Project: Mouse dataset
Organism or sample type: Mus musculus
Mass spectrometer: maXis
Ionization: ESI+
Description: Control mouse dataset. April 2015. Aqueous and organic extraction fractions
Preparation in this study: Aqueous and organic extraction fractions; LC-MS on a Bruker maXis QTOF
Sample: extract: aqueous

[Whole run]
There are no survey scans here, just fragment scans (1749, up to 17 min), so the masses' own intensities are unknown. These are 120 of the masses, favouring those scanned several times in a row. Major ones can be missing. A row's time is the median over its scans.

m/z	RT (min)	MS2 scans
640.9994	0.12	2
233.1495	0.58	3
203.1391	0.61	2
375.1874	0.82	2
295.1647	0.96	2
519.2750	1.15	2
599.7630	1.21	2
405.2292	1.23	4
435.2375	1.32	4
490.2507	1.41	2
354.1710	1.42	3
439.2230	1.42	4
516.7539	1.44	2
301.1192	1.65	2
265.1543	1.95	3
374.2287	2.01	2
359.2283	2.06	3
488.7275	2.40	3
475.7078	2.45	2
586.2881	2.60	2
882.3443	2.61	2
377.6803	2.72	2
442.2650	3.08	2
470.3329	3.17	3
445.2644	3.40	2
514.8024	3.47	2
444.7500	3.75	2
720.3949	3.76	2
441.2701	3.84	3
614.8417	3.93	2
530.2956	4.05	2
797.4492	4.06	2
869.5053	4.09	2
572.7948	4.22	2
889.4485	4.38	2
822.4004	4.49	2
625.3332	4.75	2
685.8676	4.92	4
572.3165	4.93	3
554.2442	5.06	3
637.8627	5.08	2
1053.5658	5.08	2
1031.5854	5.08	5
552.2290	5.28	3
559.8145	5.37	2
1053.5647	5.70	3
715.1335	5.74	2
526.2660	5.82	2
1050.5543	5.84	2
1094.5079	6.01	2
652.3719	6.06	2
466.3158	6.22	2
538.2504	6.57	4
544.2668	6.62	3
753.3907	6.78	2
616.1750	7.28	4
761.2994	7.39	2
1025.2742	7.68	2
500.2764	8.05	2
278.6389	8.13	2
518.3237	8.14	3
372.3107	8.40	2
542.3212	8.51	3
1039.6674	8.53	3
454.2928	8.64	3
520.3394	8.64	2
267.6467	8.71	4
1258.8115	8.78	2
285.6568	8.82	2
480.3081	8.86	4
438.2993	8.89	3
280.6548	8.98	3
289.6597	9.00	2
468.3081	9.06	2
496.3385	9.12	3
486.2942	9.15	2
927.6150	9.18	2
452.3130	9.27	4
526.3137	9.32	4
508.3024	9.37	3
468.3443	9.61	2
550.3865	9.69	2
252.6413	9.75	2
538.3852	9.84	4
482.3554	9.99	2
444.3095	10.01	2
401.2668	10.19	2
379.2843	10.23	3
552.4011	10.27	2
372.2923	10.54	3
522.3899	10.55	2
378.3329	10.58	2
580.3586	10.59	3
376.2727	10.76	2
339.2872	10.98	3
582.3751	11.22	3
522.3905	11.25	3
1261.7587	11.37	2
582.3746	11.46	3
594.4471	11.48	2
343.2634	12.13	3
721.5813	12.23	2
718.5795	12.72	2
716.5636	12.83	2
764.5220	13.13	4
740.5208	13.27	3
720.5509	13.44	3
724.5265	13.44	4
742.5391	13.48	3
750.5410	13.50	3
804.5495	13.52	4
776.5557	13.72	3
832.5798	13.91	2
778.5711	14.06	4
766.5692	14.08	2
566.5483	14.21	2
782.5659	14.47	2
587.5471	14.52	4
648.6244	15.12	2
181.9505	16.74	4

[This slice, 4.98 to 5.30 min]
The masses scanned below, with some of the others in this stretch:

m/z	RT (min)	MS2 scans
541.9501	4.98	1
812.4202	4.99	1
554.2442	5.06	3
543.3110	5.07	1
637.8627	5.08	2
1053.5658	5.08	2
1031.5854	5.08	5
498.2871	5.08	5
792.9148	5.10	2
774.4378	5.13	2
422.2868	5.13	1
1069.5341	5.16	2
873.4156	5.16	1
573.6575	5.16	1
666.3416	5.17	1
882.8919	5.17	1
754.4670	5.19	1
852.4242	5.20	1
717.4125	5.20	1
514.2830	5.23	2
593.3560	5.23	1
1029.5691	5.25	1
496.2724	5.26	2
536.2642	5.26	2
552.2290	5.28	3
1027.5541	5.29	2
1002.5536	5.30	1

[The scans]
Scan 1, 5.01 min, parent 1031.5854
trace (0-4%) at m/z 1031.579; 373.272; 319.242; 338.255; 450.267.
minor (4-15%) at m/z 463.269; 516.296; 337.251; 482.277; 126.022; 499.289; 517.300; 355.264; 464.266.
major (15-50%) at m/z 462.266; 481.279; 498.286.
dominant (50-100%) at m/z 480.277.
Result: Ion formula C52H91N2O14S2+; adduct and structure open. (p = 1.00). Likely class: Steroids and steroid derivatives.
Peak assignments: 1031.579: precursor | 126.022: C2H8NO3S+

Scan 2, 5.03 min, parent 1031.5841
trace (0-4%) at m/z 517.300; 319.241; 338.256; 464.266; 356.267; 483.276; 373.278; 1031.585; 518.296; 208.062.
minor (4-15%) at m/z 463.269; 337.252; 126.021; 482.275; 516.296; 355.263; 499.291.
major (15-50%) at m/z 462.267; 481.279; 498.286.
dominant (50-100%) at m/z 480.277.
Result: Ion formula C52H91N2O14S2+; adduct and structure open. (p = 1.00). Likely class: Steroids and steroid derivatives.
Peak assignments: 1031.585: precursor | 355.263: C24H35O2+ | 126.021: C2H8NO3S+

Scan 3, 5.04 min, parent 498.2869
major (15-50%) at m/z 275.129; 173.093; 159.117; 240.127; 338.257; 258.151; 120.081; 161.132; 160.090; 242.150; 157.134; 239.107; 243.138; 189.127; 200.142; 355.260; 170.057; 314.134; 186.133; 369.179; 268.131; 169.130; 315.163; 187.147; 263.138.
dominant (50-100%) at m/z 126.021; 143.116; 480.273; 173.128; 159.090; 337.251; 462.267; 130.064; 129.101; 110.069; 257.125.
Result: Best ion formula, uncertain: C26H44NO6S+.

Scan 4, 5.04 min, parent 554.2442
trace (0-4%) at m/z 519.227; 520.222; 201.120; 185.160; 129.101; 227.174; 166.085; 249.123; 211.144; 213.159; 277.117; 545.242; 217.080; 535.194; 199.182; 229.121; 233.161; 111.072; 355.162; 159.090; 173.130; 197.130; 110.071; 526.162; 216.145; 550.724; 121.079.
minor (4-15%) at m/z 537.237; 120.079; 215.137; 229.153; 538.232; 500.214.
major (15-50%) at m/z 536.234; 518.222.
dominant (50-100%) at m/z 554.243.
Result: Neutral losses: H2O to 536.234, 2 H2O to 518.222, 3 H2O to 500.214.

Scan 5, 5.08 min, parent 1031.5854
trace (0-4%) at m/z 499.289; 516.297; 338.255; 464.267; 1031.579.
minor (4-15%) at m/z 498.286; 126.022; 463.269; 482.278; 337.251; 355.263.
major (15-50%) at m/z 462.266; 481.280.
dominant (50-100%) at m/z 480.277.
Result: Ion formula C52H91N2O14S2+; adduct and structure open. (p = 1.00). Likely class: Steroids and steroid derivatives.
Peak assignments: 1031.579: precursor | 482.278: C22H44NO8S+ | 355.263: C24H35O2+ | 126.022: C2H8NO3S+

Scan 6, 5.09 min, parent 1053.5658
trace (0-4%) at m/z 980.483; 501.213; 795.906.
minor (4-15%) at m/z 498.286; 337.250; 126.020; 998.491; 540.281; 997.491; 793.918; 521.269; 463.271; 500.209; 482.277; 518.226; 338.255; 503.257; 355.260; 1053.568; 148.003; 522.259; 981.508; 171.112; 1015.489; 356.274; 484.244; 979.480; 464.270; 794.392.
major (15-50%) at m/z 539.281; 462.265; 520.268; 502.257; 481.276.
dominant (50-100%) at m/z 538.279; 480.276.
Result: Ion formula C52H90N2NaO14S2+; adduct and structure open. Much of the strong signal is not assigned to this ion.

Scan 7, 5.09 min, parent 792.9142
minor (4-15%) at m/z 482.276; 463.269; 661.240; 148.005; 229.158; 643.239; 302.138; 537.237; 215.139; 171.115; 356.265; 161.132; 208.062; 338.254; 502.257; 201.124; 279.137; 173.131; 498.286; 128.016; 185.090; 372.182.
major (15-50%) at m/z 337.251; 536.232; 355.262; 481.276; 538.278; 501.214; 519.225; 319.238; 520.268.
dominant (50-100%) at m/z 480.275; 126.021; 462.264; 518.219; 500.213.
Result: Small ions: 173.131 C13H17+, 161.132 C12H17+.

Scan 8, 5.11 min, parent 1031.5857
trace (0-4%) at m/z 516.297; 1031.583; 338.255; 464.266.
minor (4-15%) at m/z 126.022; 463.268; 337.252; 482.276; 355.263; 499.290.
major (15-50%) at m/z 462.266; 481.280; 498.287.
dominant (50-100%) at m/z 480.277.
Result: Ion formula C52H91N2O14S2+; adduct and structure open. (p = 1.00). Likely class: Steroids and steroid derivatives.
Peak assignments: 1031.583: precursor | 355.263: C24H35O2+ | 126.022: C2H8NO3S+

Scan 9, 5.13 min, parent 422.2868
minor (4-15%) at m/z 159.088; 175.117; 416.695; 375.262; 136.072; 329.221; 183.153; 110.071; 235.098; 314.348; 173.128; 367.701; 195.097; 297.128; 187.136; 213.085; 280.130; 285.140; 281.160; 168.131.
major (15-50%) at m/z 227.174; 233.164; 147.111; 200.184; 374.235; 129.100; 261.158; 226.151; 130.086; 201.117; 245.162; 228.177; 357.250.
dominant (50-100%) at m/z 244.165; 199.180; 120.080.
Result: Small ions: 130.086 C6H12NO2+.

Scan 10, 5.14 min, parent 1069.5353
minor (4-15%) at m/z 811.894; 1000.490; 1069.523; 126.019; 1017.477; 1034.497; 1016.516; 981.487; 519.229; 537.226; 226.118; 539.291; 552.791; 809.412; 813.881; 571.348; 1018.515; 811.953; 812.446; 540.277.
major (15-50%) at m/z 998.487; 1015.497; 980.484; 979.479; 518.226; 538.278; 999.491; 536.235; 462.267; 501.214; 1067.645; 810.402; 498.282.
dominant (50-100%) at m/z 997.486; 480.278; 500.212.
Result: Neutral losses: H2O + NH3 to 1034.497. Small ions: 126.019 C5H4NO3+.

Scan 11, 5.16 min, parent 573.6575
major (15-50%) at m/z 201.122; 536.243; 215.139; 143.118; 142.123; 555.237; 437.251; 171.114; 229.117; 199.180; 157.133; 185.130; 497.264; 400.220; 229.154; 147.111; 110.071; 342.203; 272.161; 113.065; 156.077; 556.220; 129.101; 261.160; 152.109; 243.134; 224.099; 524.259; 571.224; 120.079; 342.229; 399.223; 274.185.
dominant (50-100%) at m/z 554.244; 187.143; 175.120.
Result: Small ions: 143.118 C7H15N2O+, 142.123 C8H16NO+, 110.071 C5H8N3+. Possible markers: 110.071 (histidine immonium).

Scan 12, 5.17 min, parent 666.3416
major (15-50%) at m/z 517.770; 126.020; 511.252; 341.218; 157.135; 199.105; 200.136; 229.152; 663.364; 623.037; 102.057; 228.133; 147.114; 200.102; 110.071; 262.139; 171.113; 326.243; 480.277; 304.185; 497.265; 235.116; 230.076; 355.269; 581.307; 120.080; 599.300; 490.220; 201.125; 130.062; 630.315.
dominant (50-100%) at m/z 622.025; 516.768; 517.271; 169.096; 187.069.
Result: Small ions: 110.071 C5H8N3+. Possible markers: 110.071 (histidine immonium).

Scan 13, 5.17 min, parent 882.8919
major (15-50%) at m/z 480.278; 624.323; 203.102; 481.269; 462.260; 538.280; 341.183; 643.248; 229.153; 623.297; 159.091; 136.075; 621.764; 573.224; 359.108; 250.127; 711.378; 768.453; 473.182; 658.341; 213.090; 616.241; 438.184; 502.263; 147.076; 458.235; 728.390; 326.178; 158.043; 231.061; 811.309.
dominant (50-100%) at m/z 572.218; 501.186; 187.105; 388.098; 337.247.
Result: Small ions: 159.091 C10H11N2+, 147.076 C5H11N2O3+. Possible markers: 159.091 (tryptophan immonium).

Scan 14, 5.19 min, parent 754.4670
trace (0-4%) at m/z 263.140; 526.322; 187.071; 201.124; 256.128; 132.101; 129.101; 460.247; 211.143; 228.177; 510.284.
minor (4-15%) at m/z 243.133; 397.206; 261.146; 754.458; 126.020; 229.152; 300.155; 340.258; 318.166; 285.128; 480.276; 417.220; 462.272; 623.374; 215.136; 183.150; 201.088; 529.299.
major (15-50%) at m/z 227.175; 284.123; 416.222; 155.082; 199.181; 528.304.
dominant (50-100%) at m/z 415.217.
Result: Best ion formula, uncertain: C36H64N7O10+. (p = 0.69).
Peak assignments: 528.304: C24H42N5O8+ | 480.276: C18H38N7O8+ | 415.217: C18H31N4O7+ | 340.258: C18H34N3O3+ | 284.123: C12H18N3O5+ | 227.175: C12H23N2O2+ | 201.088: C9H9N6+ | 199.181: C11H23N2O+ | 155.082: C7H11N2O2+

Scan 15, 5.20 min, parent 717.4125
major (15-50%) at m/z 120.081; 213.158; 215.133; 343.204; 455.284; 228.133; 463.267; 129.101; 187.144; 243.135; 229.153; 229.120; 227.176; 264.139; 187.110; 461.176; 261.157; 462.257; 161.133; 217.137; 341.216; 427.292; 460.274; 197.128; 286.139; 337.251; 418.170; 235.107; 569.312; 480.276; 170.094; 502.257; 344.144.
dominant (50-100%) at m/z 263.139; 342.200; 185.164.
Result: Small ions: 161.133 C12H17+.

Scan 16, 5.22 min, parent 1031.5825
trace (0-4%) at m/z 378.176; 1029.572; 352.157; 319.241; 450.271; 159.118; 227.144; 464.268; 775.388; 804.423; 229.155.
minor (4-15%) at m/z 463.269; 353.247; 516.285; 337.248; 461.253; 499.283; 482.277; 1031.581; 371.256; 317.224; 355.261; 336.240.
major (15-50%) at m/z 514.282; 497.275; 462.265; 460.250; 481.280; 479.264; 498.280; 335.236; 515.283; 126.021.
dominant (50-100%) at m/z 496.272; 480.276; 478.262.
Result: Best ion formula, uncertain: C52H91N2O14S2+. (p = 0.69).
Peak assignments: 1031.581: precursor | 337.248: C19H33N2O3+ | 126.021: C2H8NO3S+

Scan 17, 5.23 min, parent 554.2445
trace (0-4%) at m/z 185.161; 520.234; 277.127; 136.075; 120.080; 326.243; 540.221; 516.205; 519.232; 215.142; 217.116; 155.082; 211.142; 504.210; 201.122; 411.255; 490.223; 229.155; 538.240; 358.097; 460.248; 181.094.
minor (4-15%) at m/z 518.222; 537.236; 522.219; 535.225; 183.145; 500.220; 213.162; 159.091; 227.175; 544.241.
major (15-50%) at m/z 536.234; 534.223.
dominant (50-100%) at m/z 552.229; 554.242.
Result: Neutral losses: H2O to 536.234, 2 H2O to 518.222. Formula candidates: C27H35F3N3O6+, score 0.11.

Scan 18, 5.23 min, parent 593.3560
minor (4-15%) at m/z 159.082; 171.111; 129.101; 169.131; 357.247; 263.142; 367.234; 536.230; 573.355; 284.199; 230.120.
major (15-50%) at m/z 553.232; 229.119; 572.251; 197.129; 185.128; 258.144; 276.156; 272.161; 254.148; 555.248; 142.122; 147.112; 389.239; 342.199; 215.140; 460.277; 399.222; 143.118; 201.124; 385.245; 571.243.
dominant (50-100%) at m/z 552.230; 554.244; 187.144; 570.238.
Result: Small ions: 147.112 C6H15N2O2+.

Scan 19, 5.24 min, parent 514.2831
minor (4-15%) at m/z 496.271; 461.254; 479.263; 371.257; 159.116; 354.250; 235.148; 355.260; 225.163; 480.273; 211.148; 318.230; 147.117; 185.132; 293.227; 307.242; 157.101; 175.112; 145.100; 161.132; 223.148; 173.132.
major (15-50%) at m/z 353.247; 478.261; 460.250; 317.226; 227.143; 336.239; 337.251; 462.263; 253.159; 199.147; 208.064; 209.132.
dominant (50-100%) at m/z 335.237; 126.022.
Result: Ion formula C26H44NO7S+; adduct and structure open. (p = 1.00). Likely class: Steroids and steroid derivatives.
Peak assignments: 496.271: C26H42NO6S+ (H2O lost) | 478.261: C26H40NO5S+ (2 H2O lost) | 460.250: C26H38NO4S+ (3 H2O lost) | 371.257: C24H35O3+ | 353.247: C24H33O2+ | 337.251: C24H33O+ | 335.237: C24H31O+ | 317.226: C24H29+ | 307.242: C23H31+ | 293.227: C19H33S+ | 253.159: C18H21O+ | 235.148: C18H19+ | 227.143: C16H19O+ | 225.163: C17H21+ | 223.148: C17H19+ | 211.148: C16H19+ | 209.132: C16H17+ | 208.064: C7H14NO4S+ | 199.147: C15H19+ | 185.132: C14H17+ | 175.112: C12H15O+ | 173.132: C13H17+ | 161.132: C12H17+ | 159.116: C12H15+ | 157.101: C12H13+ | 147.117: C11H15+ | 145.100: C11H13+ | 126.022: C2H8NO3S+

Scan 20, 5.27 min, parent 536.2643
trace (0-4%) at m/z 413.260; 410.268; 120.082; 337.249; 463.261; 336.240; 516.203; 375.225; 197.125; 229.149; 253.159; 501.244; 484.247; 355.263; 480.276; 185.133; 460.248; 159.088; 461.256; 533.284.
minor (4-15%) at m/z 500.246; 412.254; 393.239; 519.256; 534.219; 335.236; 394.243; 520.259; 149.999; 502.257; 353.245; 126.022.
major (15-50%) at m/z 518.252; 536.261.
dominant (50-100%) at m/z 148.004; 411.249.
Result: [M+Na]+ of C26H43NO7S; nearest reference CC(CCC(=O)NCCS(=O)(=O)O)C1CCC2C3C(O)CC4CC(=O)CCC4(C)C3CC(O)C12C, or a close isomer.
Peak assignments: 536.261: precursor | 518.252: C26H41NNaO6S+ (H2O lost) | 411.249: C24H36NaO4+ (C2H7NO3S lost) | 394.243: C22H36NO3S+ (C4H7NaO4 lost) | 148.004: C2H7NNaO3S+ | 126.022: C2H8NO3S+

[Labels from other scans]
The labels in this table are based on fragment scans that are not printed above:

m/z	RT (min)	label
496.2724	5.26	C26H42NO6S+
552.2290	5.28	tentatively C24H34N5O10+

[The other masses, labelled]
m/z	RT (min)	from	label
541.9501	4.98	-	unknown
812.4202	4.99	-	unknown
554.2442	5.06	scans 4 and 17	unknown
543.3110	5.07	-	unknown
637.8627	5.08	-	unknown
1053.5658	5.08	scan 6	probably C52H90N2NaO14S2+ (the spectrum may be mixed)
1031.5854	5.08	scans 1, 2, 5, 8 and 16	C52H91N2O14S2+
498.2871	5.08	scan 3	tentatively C26H44NO6S+
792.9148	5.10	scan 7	unknown
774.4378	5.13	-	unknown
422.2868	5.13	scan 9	unknown
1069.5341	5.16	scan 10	unknown
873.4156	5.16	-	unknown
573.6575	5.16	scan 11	unknown
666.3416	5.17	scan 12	unknown
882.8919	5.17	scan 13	unknown
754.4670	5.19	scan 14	tentatively C36H64N7O10+
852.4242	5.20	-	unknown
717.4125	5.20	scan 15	unknown
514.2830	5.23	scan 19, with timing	probably [M+H]+ of the molecule that gives 536.2642 (C26H43NO7S)
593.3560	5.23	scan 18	unknown
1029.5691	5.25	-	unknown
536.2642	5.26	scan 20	tentatively CC(CCC(=O)NCCS(=O)(=O)O)C1CCC2C3C(O)CC4CC(=O)CCC4(C)C3CC(O)C12C or an isomer, C26H43NO7S [M+Na]+
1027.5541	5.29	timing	probably [2M+H]+ of the molecule that gives 536.2642 (C26H43NO7S)
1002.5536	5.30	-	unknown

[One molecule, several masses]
- At 5.26 min, 3 masses probably come from one molecule, tentatively CC(CCC(=O)NCCS(=O)(=O)O)C1CCC2C3C(O)CC4CC(=O)CCC4(C)C3CC(O)C12C or an isomer (C26H43NO7S): 536.2642 [M+Na]+, 514.2830 [M+H]+ and 1027.5541 [2M+H]+.